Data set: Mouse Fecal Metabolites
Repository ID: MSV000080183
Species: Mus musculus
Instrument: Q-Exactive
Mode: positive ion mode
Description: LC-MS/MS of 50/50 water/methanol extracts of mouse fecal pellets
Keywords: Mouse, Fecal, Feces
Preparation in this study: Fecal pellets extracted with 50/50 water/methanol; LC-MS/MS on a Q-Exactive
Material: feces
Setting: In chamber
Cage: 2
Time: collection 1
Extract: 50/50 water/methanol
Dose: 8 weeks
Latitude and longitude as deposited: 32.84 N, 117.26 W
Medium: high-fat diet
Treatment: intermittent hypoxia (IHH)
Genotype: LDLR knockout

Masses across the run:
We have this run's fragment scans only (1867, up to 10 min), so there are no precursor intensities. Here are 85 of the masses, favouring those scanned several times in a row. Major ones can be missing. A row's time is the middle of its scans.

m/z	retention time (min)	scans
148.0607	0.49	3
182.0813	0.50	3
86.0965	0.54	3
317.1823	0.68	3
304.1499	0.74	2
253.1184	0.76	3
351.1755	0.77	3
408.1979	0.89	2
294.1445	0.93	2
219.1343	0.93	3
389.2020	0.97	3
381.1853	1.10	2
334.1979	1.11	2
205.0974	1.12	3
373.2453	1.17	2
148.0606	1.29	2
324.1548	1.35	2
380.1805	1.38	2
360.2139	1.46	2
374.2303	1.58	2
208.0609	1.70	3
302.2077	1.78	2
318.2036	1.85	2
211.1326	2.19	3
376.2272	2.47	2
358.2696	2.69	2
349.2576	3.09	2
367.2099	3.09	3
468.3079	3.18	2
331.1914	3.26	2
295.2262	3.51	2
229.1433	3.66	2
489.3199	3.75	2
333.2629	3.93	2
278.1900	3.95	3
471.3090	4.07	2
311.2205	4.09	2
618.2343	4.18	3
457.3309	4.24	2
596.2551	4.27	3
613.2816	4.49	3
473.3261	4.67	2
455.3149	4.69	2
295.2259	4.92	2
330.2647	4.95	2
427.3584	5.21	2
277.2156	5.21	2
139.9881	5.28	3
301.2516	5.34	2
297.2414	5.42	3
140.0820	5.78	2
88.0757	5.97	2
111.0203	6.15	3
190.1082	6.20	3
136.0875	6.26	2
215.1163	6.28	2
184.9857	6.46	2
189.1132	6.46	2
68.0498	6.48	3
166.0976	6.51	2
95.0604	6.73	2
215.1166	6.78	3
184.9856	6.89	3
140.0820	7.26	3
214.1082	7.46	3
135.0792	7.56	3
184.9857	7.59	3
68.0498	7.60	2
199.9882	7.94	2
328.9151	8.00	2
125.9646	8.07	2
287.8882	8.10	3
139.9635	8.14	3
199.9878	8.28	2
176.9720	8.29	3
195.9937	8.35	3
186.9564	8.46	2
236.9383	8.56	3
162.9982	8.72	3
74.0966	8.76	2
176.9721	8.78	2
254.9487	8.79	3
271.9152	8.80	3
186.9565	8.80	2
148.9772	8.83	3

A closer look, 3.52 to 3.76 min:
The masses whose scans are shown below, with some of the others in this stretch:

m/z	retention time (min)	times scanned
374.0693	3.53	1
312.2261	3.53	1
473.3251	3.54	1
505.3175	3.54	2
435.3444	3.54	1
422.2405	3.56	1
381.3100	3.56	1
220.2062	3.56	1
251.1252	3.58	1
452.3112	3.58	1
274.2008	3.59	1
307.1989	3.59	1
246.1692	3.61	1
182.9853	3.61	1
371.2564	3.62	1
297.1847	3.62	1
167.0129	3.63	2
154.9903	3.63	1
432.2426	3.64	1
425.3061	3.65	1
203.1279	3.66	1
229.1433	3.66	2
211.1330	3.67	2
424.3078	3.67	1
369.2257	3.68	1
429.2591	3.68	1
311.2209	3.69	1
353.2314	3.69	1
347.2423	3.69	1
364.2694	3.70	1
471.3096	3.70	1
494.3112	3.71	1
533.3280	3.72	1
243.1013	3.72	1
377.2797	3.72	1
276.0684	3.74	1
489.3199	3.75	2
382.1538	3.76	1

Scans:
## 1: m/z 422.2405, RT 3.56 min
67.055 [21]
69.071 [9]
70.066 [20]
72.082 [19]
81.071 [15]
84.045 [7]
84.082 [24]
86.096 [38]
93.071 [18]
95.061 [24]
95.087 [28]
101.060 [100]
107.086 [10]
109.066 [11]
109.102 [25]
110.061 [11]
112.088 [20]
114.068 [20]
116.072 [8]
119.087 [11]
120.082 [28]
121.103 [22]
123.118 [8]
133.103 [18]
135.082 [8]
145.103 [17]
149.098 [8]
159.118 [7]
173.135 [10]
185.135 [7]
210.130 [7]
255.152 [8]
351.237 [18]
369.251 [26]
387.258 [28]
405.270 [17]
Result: Best ion formula, uncertain: C25H32N3O3+. This spectrum alone may not be enough to confirm it.
Annotated peaks:
- m/z 67.055 C5H7+
- m/z 69.071 C5H9+
- m/z 70.066 C4H8N+
- m/z 72.082 C4H10N+
- m/z 81.071 C6H9+
- m/z 84.045 C4H6NO+
- m/z 84.082 C5H10N+
- m/z 86.096 C5H12N+
- m/z 93.071 C7H9+
- m/z 95.061 C5H7N2+
- m/z 95.087 C7H11+
- m/z 101.060 C5H9O2+
- m/z 107.086 C8H11+
- m/z 109.066 C7H9O+
- m/z 109.102 C8H13+
- m/z 110.061 C6H8NO+
- m/z 120.082 C8H10N+
- m/z 121.103 C9H13+
- m/z 123.118 C9H15+
- m/z 133.103 C10H13+
- m/z 135.082 C9H11O+
- m/z 145.103 C11H13+
- m/z 159.118 C12H15+
- m/z 210.130 C15H16N+

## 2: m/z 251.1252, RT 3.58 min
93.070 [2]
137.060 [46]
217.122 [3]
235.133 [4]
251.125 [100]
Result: Composition C12H20NaO4+; not identified further.
Annotated peaks:
- m/z 93.070 C7H9+
- m/z 137.060 C8H9O2+
- m/z 251.125 C12H20NaO4+ (precursor)

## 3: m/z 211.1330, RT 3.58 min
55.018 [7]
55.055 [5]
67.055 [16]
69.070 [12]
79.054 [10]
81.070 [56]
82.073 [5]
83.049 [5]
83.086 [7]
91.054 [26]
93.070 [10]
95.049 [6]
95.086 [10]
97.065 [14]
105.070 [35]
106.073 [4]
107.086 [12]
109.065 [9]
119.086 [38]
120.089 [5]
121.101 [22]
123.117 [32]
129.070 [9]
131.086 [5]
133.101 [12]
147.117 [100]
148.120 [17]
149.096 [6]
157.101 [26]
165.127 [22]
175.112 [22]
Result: Tentatively the lipid FA 12:2;O2 (C12H20O4, [M+H-H2O]+).
Annotated peaks:
- m/z 55.018 C3H3O+
- m/z 55.055 C4H7+
- m/z 67.055 C5H7+
- m/z 69.070 C5H9+
- m/z 79.054 C6H7+
- m/z 81.070 C6H9+
- m/z 83.049 C5H7O+
- m/z 83.086 C6H11+
- m/z 91.054 C7H7+
- m/z 93.070 C7H9+
- m/z 95.049 C6H7O+
- m/z 95.086 C7H11+
- m/z 97.065 C6H9O+
- m/z 105.070 C8H9+
- m/z 107.086 C8H11+
- m/z 109.065 C7H9O+
- m/z 119.086 C9H11+ loss of C3H8O3
- m/z 121.101 C9H13+ loss of C3H6O3
- m/z 123.117 C9H15+ loss of C3H4O3
- m/z 129.070 C10H9+
- m/z 131.086 C10H11+
- m/z 133.101 C10H13+ loss of C2H6O3
- m/z 147.117 C11H15+ loss of CH2O2 + H2O
- m/z 149.096 C10H13O+ loss of C2H6O2
- m/z 157.101 C12H13+ loss of 3 H2O
- m/z 165.127 C11H17O+ loss of CH2O2
- m/z 175.112 C12H15O+ loss of 2 H2O

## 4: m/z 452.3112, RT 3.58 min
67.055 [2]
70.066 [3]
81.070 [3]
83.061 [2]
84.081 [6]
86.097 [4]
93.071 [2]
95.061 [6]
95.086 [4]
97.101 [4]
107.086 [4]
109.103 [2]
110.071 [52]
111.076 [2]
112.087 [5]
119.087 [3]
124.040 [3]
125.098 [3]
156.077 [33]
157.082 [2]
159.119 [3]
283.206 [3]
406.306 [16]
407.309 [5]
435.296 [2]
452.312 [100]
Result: Ion C24H42N3O5+, likely [M+H]+ of C24H41N3O5; structure open. Class: Carboxylic acids and derivatives.
Chance of each structure for C24H41N3O5 [M+H]+:
- O=C(O)CCCCCCCCCCCCCCCCC(=O)NC(Cc1cnc[nH]1)C(=O)O (in silico), p=0.12
- O=C(CCCCCCCC1OC1CCCCCCCCO)NC(Cc1cnc[nH]1)C(=O)O (in silico), p=0.04
- other, p=0.84
Annotated peaks:
- m/z 67.055 C5H7+
- m/z 70.066 C4H8N+
- m/z 81.070 C6H9+
- m/z 83.061 C4H7N2+
- m/z 84.081 C5H10N+
- m/z 86.097 C5H12N+
- m/z 93.071 C7H9+
- m/z 95.061 C5H7N2+
- m/z 95.086 C7H11+
- m/z 97.101 C7H13+
- m/z 107.086 C8H11+
- m/z 109.103 C8H13+
- m/z 110.071 C5H8N3+
- m/z 112.087 C5H10N3+
- m/z 119.087 C9H11+
- m/z 124.040 C6H6NO2+
- m/z 156.077 C6H10N3O2+
- m/z 406.306 C23H40N3O3+ loss of CH2O2
- m/z 452.312 C24H42N3O5+ (precursor)

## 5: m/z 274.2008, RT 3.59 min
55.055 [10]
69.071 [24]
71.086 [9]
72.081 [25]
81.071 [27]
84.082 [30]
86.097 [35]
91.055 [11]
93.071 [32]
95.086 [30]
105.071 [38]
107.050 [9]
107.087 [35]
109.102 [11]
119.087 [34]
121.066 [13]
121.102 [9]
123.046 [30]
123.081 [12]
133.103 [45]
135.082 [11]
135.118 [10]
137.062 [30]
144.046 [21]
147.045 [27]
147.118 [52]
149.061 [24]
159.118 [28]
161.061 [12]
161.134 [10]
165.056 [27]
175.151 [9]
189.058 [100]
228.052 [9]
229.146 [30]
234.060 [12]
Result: Best ion formula, uncertain: C14H28NO4+.

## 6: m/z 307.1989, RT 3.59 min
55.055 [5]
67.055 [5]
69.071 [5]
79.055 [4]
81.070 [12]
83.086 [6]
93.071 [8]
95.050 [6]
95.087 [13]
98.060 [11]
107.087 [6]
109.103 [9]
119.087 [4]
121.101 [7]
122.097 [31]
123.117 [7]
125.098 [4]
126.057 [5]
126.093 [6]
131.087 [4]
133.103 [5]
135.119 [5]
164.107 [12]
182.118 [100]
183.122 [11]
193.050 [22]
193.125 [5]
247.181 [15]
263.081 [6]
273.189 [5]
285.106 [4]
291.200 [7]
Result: Best ion formula, uncertain: C17H27N2O3+. This scan alone may not settle the call.
Annotated peaks:
- m/z 55.055 C4H7+
- m/z 67.055 C5H7+
- m/z 69.071 C5H9+
- m/z 79.055 C6H7+
- m/z 81.070 C6H9+
- m/z 83.086 C6H11+
- m/z 93.071 C7H9+
- m/z 95.050 C6H7O+
- m/z 95.087 C7H11+
- m/z 98.060 C5H8NO+
- m/z 107.087 C8H11+
- m/z 109.103 C8H13+
- m/z 121.101 C9H13+
- m/z 122.097 C8H12N+
- m/z 123.117 C9H15+
- m/z 164.107 C10H14NO+
- m/z 182.118 C10H16NO2+
- m/z 247.181 C15H23N2O+ loss of C2H4O2

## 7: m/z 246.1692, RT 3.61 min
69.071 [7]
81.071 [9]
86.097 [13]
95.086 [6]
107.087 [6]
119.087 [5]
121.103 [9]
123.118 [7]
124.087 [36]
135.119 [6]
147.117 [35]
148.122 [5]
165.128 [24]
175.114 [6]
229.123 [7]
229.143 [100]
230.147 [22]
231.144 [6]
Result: Appears at about the same time as scan 3, and the two masses fit one molecule, C12H20O4, as [M+H-H2O]+ there and [M+NH4]+ here. Tentatively the lipid FA 12:2;O2 (C12H20O4, [M+NH4]+).
Annotated peaks:
- m/z 69.071 C5H9+
- m/z 81.071 C6H9+
- m/z 95.086 C7H11+
- m/z 107.087 C8H11+
- m/z 119.087 C9H11+
- m/z 147.117 C11H15+
- m/z 165.128 C11H17O+
- m/z 229.143 C12H21O4+ loss of NH3

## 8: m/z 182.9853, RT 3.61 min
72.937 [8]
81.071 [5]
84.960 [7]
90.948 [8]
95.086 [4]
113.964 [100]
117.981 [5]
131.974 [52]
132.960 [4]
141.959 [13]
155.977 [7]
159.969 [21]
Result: Reads as inorganic or metal-containing ion.

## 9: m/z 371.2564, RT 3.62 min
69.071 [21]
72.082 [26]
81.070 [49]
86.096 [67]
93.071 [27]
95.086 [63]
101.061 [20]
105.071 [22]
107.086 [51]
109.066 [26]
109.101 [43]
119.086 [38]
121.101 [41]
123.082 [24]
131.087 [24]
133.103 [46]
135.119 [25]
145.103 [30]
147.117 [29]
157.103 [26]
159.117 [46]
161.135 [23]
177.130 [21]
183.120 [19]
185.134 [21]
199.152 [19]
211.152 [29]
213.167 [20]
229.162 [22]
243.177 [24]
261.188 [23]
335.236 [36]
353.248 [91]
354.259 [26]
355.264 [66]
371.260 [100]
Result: Neutral losses: H2O to 353.248, 2 H2O to 335.236. Low-mass fragments fit 159.117 C12H15+, 147.117 C11H15+, 121.101 C9H13+, 119.086 C9H11+, 109.101 C8H13+, 109.066 C7H9O+, 107.086 C8H11+, 105.071 C8H9+, 101.061 C5H9O2+, 95.086 C7H11+, 93.071 C7H9+, 86.096 C5H12N+, 81.070 C6H9+, 72.082 C4H10N+, 69.071 C5H9+. Often a marker: 86.096 (leucine or isoleucine immonium); isomers are possible.

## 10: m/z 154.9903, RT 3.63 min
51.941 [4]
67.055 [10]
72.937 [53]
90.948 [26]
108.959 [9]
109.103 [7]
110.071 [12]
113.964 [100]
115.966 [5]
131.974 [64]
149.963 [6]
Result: Reads as inorganic or metal-containing ion.

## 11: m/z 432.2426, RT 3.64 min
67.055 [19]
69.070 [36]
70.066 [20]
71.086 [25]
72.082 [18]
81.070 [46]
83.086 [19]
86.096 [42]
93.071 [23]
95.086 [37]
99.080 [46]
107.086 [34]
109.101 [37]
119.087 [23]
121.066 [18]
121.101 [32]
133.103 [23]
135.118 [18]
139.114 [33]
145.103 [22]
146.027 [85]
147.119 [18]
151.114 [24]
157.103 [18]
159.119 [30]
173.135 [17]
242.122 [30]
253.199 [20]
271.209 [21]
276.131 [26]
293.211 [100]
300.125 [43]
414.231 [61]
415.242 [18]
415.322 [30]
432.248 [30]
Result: Ion C21H38NO6S+, likely [M+H]+ of C21H37NO6S; structure open.
Annotated peaks:
- m/z 67.055 C5H7+
- m/z 69.070 C5H9+
- m/z 70.066 C4H8N+
- m/z 71.086 C5H11+
- m/z 72.082 C4H10N+
- m/z 81.070 C6H9+
- m/z 83.086 C6H11+
- m/z 86.096 C5H12N+
- m/z 93.071 C7H9+
- m/z 95.086 C7H11+
- m/z 99.080 C6H11O+
- m/z 107.086 C8H11+
- m/z 109.101 C8H13+
- m/z 121.066 C8H9O+
- m/z 121.101 C9H13+
- m/z 146.027 C5H8NO2S+
- m/z 159.119 C9H19S+
- m/z 173.135 C10H21S+
- m/z 242.122 C12H20NO2S+
- m/z 253.199 C16H29S+
- m/z 271.209 C16H31OS+
- m/z 293.211 C18H29O3+
- m/z 300.125 C14H22NO4S+
- m/z 414.231 C21H36NO5S+ loss of H2O

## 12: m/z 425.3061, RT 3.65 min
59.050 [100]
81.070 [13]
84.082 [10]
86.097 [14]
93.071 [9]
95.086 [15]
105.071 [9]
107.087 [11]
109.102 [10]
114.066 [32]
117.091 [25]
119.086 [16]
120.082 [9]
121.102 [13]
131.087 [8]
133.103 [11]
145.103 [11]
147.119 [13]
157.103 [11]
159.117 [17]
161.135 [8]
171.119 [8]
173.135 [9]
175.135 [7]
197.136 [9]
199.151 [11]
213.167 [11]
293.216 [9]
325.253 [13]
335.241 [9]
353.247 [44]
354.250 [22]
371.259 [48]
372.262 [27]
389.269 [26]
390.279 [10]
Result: Ion C24H42NO5+, likely [M+NH4]+ of C24H38O5; structure open. The selected precursor is its M+1 isotope peak.

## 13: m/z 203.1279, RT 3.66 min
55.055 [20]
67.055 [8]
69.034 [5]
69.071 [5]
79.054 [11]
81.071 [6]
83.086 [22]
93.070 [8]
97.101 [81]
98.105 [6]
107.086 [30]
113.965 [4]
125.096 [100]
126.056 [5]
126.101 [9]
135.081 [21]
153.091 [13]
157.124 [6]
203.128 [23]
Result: Tentatively COC(=O)CCCCCCCC(=O)O (C10H18O4, [M+H]+).
Chance of each structure for C10H18O4 [M+H]+:
- COC(=O)CCCCCCCC(=O)O, p=0.66
- Sebacic acid, O=C(O)CCCCCCCCC(=O)O, p=0.09
- other, p=0.25
Annotated peaks:
- m/z 55.055 C4H7+
- m/z 67.055 C5H7+
- m/z 69.034 C4H5O+
- m/z 69.071 C5H9+
- m/z 79.054 C6H7+
- m/z 81.071 C6H9+
- m/z 83.086 C6H11+
- m/z 93.070 C7H9+
- m/z 97.101 C7H13+
- m/z 107.086 C8H11+
- m/z 125.096 C8H13O+ loss of C2H6O3
- m/z 135.081 C9H11O+
- m/z 153.091 C9H13O2+
- m/z 203.128 C10H19O4+ (precursor)

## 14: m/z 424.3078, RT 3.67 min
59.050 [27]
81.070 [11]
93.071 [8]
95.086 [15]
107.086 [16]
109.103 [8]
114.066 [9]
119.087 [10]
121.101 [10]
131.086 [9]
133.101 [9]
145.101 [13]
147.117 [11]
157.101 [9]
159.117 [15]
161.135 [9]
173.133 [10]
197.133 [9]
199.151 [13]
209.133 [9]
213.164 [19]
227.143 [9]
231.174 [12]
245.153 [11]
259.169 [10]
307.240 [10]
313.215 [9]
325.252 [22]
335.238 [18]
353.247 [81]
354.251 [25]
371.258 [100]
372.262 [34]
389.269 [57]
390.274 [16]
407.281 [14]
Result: Likely 3-alpha-7-beta-12-keto, CC(CCC(=O)O)C1CCC2C3C(O)CC4CC(O)CCC4(C)C3CC(=O)C12C or a close isomer (C24H38O5, [M+NH4]+). Class: Steroids and steroid derivatives.
Chance of each structure for C24H38O5 [M+NH4]+:
- 3-alpha-7-beta-12-keto, CC(CCC(=O)O)C1CCC2C3C(O)CC4CC(O)CCC4(C)C3CC(=O)C12C, p=0.47
- CC(CCC(=O)O)C1CCC2C3C(=O)C(O)C4CC(O)CCC4(C)C3CCC12C, p=0.05
- 3alpha,12beta-Dihydroxy-11-oxo-5beta-cholan-24-oic Acid, CC(CCC(=O)O)C1CCC2C3CCC4CC(O)CCC4(C)C3C(=O)C(O)C12C, p=0.04
- CC(CCC(=O)O)C1CCC2C3OC(=O)CC4CC(O)CCC4(C)C3CCC12C, p=0.03
- CC(CCC(=O)O)C1CC(=O)C2C3CCC4CC(O)CCC4(C)C3CC(O)C12C, p=0.03
- other, p=0.38
Annotated peaks:
- m/z 59.050 C3H7O+
- m/z 81.070 C6H9+
- m/z 93.071 C7H9+
- m/z 95.086 C7H11+
- m/z 107.086 C8H11+
- m/z 109.103 C8H13+
- m/z 121.101 C9H13+
- m/z 131.086 C10H11+
- m/z 133.101 C10H13+
- m/z 145.101 C11H13+
- m/z 147.117 C11H15+
- m/z 157.101 C12H13+
- m/z 159.117 C12H15+
- m/z 173.133 C13H17+
- m/z 197.133 C15H17+
- m/z 209.133 C16H17+
- m/z 213.164 C16H21+
- m/z 227.143 C16H19O+
- m/z 231.174 C16H23O+
- m/z 307.240 C23H31+
- m/z 313.215 C21H29O2+
- m/z 325.252 C23H33O+
- m/z 335.238 C24H31O+
- m/z 353.247 C24H33O2+
- m/z 371.258 C24H35O3+ loss of 2 H2O + NH3
- m/z 389.269 C24H37O4+ loss of H2O + NH3
- m/z 407.281 C24H39O5+ loss of NH3

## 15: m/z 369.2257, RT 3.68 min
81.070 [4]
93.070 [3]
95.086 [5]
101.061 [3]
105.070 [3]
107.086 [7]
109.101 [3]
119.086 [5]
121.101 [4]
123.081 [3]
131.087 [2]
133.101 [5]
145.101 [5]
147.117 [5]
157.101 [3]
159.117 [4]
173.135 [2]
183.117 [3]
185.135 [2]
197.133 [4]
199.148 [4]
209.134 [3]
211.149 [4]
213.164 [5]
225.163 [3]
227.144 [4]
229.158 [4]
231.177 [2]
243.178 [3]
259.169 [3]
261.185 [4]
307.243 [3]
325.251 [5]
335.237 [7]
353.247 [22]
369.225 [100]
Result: Composition C20H33O6+; not identified further. Another ion of the same compound would help confirm this.
Annotated peaks:
- m/z 81.070 C6H9+
- m/z 93.070 C7H9+
- m/z 95.086 C7H11+
- m/z 101.061 C5H9O2+
- m/z 105.070 C8H9+
- m/z 107.086 C8H11+
- m/z 109.101 C8H13+
- m/z 119.086 C9H11+
- m/z 121.101 C9H13+
- m/z 123.081 C8H11O+
- m/z 133.101 C10H13+
- m/z 145.101 C11H13+
- m/z 147.117 C11H15+
- m/z 157.101 C12H13+
- m/z 159.117 C12H15+
- m/z 183.117 C14H15+
- m/z 197.133 C15H17+
- m/z 199.148 C15H19+
- m/z 225.163 C17H21+
- m/z 259.169 C17H23O2+
- m/z 261.185 C17H25O2+
- m/z 369.225 C20H33O6+ (precursor)

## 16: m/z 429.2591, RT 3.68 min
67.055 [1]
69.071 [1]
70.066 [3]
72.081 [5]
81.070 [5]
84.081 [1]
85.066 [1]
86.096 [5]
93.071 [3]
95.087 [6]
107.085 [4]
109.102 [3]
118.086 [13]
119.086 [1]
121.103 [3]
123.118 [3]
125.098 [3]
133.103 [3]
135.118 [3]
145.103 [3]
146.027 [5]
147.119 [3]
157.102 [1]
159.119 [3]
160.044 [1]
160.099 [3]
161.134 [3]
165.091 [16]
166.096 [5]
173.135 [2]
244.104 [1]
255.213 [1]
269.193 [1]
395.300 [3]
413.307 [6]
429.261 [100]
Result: Low-mass fragments fit 157.102 C12H13+, 123.118 C9H15+, 119.086 C9H11+, 118.086 C5H12NO2+, 109.102 C8H13+, 107.085 C8H11+, 95.087 C7H11+, 93.071 C7H9+, 86.096 C5H12N+, 84.081 C5H10N+, 81.070 C6H9+, 72.081 C4H10N+, 70.066 C4H8N+, 69.071 C5H9+, 67.055 C5H7+. Often a marker: 86.096 (leucine or isoleucine immonium), 70.066 (proline immonium); isomers are possible.

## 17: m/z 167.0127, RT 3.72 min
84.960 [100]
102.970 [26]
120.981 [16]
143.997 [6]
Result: Reads as inorganic or metal-containing ion.

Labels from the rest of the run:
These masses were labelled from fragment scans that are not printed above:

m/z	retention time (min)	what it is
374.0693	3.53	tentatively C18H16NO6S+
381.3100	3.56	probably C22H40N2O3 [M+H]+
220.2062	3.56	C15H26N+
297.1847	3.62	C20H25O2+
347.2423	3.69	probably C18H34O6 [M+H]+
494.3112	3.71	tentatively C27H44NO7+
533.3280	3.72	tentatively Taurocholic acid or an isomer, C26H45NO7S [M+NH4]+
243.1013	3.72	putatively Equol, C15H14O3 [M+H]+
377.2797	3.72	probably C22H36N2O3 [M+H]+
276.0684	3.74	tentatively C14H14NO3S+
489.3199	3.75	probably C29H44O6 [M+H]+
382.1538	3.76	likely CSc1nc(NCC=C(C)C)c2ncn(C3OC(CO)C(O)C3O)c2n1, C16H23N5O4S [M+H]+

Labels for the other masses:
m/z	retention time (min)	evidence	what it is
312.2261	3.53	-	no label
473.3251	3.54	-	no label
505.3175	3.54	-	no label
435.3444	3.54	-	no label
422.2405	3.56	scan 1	tentatively C25H32N3O3+
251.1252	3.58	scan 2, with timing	probably [M+Na]+ of the molecule that gives 246.1692 (tentatively FA 12:2;O2)
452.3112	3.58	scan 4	probably C24H41N3O5 [M+H]+
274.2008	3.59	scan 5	tentatively C14H28NO4+
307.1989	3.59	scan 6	tentatively C17H27N2O3+
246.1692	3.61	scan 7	tentatively FA 12:2;O2, C12H20O4 [M+NH4]+
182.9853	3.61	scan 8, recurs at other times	probably an inorganic or metal-containing ion (perhaps background, or a peak's tail)
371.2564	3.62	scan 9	no label
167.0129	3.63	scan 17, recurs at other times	probably an inorganic or metal-containing ion (perhaps background, or a peak's tail)
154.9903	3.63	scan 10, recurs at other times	probably an inorganic or metal-containing ion (perhaps background, or a peak's tail)
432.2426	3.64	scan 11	probably C21H37NO6S [M+H]+
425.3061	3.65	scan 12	perhaps an isotope peak of C24H42NO5+
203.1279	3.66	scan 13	tentatively COC(=O)CCCCCCCC(=O)O, C10H18O4 [M+H]+
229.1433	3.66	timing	probably [M+H]+ of the molecule that gives 246.1692 (tentatively FA 12:2;O2)
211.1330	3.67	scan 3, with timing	probably [M+H-H2O]+ of the molecule that gives 246.1692 (tentatively FA 12:2;O2)
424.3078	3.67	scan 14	likely 3-alpha-7-beta-12-keto or an isomer, C24H38O5 [M+NH4]+
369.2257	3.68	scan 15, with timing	probably C20H33O6+, though it may just be [M+Na]+ of the molecule that gives 347.2423 (C18H34O6)
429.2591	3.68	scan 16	no label
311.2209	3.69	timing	probably [M+H-2H2O]+ of the molecule that gives 347.2423 (C18H34O6)
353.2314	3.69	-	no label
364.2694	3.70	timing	probably [M+NH4]+ of the molecule that gives 347.2423 (C18H34O6)
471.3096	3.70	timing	probably [M+H-H2O]+ of the molecule that gives 489.3199 (C29H44O6)

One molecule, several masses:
- At 3.61 min, 4 masses probably come from one molecule, tentatively FA 12:2;O2 (C12H20O4): 246.1692 [M+NH4]+, 229.1433 [M+H]+, 251.1252 [M+Na]+ and 211.1330 [M+H-H2O]+.
- At 3.69 min, 3 masses probably come from one molecule, C18H34O6: 347.2423 [M+H]+, 364.2694 [M+NH4]+ and 311.2209 [M+H-2H2O]+.
- At 3.75 min, 2 masses probably come from one molecule, C29H44O6: 489.3199 [M+H]+ and 471.3096 [M+H-H2O]+.